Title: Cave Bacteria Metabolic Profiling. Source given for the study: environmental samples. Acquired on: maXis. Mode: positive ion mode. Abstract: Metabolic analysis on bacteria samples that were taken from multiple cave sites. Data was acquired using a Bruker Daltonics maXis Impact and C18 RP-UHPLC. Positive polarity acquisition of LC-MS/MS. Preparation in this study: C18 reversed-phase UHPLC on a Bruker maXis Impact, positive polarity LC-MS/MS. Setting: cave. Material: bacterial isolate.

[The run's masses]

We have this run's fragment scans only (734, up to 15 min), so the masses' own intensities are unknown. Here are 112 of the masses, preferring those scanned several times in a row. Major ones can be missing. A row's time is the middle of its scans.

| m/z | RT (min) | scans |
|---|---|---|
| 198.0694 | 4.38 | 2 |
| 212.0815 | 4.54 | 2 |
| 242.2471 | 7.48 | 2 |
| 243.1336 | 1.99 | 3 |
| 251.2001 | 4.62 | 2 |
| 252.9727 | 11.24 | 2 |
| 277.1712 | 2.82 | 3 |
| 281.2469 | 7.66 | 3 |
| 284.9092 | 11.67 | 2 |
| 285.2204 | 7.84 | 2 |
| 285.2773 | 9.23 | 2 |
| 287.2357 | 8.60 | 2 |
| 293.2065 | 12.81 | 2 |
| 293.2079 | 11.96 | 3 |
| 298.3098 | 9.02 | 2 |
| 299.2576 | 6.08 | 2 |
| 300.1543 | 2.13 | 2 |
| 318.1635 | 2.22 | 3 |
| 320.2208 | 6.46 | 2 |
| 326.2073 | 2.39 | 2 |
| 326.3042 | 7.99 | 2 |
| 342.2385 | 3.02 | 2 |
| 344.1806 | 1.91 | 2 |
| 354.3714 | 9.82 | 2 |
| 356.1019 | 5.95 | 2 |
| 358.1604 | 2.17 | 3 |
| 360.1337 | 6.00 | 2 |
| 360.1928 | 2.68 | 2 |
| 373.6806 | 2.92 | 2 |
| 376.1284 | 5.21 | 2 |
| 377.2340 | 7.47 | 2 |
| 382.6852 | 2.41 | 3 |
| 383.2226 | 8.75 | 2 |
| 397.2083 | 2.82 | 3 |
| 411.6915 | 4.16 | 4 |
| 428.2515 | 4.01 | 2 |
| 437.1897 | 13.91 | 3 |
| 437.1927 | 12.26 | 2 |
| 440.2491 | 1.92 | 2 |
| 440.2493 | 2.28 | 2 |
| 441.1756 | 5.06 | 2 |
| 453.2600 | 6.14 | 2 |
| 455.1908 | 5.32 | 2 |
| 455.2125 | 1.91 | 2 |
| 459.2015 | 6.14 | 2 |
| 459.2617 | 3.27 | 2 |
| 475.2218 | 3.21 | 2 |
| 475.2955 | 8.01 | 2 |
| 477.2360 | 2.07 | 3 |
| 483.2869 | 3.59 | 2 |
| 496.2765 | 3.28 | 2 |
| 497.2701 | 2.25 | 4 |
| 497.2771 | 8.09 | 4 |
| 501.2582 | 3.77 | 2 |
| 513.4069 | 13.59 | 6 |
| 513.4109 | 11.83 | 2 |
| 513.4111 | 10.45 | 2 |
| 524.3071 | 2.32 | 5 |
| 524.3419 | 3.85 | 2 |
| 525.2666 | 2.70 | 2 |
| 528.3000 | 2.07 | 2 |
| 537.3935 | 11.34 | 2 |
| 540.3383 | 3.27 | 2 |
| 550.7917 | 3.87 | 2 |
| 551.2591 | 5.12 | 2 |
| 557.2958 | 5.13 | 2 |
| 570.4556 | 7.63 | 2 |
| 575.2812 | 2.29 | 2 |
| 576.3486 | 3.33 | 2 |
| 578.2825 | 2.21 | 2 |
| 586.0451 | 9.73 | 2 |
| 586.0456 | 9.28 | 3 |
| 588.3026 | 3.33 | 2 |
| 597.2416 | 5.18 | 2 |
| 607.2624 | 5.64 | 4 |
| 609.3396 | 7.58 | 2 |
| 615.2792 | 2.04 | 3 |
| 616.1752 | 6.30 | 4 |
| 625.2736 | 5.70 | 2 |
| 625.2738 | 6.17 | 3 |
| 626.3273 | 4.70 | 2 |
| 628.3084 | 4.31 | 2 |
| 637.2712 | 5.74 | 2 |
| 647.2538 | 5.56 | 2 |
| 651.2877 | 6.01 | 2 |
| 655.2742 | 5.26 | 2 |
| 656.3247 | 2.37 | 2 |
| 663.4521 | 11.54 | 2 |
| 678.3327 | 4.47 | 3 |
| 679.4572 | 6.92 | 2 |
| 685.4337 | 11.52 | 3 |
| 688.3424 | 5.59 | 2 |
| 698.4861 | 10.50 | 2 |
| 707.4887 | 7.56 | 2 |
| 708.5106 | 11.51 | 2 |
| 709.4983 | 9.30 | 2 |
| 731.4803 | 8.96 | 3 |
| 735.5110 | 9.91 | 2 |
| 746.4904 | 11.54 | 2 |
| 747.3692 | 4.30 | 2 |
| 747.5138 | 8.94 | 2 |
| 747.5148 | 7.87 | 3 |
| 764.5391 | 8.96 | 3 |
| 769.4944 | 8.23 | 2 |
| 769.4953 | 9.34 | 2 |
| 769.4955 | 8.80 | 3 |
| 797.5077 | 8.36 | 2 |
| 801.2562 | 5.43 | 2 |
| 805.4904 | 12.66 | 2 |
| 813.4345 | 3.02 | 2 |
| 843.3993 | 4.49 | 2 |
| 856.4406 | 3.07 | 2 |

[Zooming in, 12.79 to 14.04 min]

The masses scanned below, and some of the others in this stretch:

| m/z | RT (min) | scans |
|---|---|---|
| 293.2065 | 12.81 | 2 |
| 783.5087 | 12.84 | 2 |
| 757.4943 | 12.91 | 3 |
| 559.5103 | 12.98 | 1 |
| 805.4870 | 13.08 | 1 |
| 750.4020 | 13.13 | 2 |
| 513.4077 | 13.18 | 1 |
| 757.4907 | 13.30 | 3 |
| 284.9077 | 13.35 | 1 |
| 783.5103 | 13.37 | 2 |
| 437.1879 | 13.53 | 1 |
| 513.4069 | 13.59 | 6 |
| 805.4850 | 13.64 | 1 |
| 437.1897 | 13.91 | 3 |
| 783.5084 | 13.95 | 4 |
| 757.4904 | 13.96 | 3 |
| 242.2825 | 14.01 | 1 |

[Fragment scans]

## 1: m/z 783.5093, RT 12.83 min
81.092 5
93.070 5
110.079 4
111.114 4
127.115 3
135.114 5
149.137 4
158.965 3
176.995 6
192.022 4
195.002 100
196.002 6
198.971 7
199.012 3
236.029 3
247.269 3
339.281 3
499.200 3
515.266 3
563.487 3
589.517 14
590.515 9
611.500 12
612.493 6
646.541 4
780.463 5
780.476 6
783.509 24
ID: Ion formula probably C41H77NaO10P+.
Peak formulas, by exact mass:
  m/z 93.070 C7H9+
  m/z 195.002 C3H9NaO6P+
  m/z 783.509 C41H77NaO10P+ precursor

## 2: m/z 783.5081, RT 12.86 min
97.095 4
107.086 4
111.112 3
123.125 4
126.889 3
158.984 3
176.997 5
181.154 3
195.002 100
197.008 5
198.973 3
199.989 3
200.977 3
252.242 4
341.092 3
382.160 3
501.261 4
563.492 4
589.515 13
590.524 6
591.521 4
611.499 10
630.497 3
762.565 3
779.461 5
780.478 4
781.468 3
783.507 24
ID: Ion formula probably C41H77NaO10P+.
Peak formulas, by exact mass:
  m/z 195.002 C3H9NaO6P+
  m/z 783.507 C41H77NaO10P+ precursor

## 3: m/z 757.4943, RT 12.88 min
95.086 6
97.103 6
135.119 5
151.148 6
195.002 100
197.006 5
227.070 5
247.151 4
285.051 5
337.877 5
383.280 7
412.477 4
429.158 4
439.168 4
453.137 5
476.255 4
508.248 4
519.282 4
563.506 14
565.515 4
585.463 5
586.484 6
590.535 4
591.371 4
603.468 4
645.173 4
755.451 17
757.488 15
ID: Low-mass fragments fit 97.103 C7H13+, 95.086 C7H11+.

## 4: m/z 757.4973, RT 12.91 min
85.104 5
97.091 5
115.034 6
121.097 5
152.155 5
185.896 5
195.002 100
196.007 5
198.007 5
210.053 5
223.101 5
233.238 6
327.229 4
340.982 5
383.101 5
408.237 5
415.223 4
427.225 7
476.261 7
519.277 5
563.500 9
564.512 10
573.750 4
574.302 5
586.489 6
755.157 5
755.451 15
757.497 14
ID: Ion formula probably C39H75NaO10P+.
Peak formulas, by exact mass:
  m/z 195.002 C3H9NaO6P+
  m/z 427.225 C20H37NaO6P+
  m/z 519.277 C25H44O9P+
  m/z 757.497 C39H75NaO10P+ precursor

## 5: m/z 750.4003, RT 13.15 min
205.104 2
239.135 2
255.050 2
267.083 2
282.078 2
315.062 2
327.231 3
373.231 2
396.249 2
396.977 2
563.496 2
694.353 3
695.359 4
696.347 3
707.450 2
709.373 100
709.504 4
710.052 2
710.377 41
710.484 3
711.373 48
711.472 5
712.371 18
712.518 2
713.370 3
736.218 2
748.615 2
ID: Ranked ion formulas (unconfirmed): C46H56NO8+, score 0.22.

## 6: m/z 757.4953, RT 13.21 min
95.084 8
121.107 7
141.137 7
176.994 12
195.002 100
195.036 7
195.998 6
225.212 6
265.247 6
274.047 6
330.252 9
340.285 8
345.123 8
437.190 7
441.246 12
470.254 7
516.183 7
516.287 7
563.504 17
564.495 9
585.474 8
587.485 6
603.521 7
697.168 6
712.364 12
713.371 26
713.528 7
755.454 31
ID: Ion formula probably C39H75NaO10P+. (p = 0.57).
Peak formulas, by exact mass:
  m/z 195.002 C3H9NaO6P+

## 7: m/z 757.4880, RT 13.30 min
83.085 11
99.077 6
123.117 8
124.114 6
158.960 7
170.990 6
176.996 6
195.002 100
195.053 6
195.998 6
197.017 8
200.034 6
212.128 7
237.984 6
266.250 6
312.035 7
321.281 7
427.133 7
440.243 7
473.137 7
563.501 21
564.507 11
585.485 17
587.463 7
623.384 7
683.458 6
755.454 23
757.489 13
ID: Low-mass fragments fit 124.114 C8H14N+, 83.085 C6H11+.

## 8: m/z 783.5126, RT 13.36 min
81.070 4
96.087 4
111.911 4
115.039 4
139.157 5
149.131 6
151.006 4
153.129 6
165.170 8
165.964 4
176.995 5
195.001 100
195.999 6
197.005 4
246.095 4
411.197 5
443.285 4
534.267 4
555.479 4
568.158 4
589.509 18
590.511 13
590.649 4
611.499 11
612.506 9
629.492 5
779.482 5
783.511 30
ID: Ion C41H77NaO10P+, likely [M+Na]+ of C41H77O10P; structure open. (p = 0.74). Class: Glycerophospholipids.
Peak formulas, by exact mass:
  m/z 81.070 C6H9+
  m/z 115.039 C5H7O3+
  m/z 153.129 C10H17O+
  m/z 783.511 C41H77NaO10P+ precursor

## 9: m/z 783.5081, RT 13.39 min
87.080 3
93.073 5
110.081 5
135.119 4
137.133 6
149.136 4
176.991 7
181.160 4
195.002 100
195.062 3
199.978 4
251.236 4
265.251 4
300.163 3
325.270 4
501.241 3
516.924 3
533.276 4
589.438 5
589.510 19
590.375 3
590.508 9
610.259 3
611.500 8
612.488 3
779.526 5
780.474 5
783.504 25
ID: Ion formula probably C41H77NaO10P+.
Peak formulas, by exact mass:
  m/z 137.133 C10H17+

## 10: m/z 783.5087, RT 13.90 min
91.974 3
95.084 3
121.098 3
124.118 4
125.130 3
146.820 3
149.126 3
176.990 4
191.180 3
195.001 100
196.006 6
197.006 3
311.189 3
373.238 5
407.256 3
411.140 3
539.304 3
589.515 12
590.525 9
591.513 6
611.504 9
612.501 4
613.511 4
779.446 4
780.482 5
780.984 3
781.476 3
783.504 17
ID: Ion C41H77NaO10P+, likely [M+Na]+ of C41H77O10P; structure open. (p = 0.90) Class: Glycerophospholipids.

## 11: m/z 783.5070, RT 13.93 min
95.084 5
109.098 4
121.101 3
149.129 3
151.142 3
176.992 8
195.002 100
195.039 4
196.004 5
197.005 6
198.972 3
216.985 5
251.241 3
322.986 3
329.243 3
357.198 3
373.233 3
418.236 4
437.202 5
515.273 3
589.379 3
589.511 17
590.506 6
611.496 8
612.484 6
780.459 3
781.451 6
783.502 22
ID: Ion C41H77NaO10P+, likely [M+Na]+ of C41H77O10P; structure open. (p = 0.74).
Peak formulas, by exact mass:
  m/z 176.992 C3H7NaO5P+
  m/z 437.202 C21H35NaO6P+

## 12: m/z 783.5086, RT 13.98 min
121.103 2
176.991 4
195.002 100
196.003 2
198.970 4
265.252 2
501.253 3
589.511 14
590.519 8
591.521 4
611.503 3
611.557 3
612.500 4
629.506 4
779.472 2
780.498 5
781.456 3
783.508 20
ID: Ion C41H77NaO10P+, likely [M+Na]+ of C41H77O10P; structure open. (p = 0.92). Class: Glycerophospholipids.
Peak formulas, by exact mass:
  m/z 195.002 C3H9NaO6P+
  m/z 783.508 C41H77NaO10P+ precursor

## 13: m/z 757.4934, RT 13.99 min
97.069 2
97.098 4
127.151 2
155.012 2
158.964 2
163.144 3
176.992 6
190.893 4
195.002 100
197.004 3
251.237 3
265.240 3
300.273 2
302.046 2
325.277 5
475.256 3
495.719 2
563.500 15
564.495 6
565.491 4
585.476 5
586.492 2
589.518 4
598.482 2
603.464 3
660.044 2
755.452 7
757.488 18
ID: Ion formula probably C39H75NaO10P+. (p = 0.57).
Peak formulas, by exact mass:
  m/z 176.992 C3H7NaO5P+
  m/z 325.277 C20H37O3+

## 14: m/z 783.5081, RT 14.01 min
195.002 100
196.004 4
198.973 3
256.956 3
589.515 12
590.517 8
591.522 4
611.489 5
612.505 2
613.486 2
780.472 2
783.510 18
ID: Ion C41H77NaO10P+, likely [M+Na]+ of C41H77O10P; structure open. (p = 0.94) Class: Glycerophospholipids.

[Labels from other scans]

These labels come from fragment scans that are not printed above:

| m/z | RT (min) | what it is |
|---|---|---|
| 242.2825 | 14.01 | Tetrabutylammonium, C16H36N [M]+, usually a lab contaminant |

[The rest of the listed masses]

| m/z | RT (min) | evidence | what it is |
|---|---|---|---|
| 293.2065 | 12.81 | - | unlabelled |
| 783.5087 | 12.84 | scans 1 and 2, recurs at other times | tentatively C41H77NaO10P+ (perhaps background, or a peak's tail) |
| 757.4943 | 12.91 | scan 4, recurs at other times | tentatively C39H75NaO10P+ (perhaps background, or a peak's tail) |
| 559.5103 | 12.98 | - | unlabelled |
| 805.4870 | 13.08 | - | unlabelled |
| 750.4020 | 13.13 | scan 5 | unlabelled |
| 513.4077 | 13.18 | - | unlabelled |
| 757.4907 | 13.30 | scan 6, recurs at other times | tentatively C39H75NaO10P+ (perhaps background, or a peak's tail) |
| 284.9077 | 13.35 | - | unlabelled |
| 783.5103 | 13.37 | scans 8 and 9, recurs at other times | probably C41H77O10P [M+Na]+ (perhaps background, or a peak's tail) |
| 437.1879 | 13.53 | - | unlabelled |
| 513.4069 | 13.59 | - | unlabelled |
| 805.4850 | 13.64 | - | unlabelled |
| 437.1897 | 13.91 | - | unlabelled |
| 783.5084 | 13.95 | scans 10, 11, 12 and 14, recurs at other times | probably C41H77O10P [M+Na]+ (perhaps background, or a peak's tail) |
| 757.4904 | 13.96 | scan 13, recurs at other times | tentatively C39H75NaO10P+ (perhaps background, or a peak's tail) |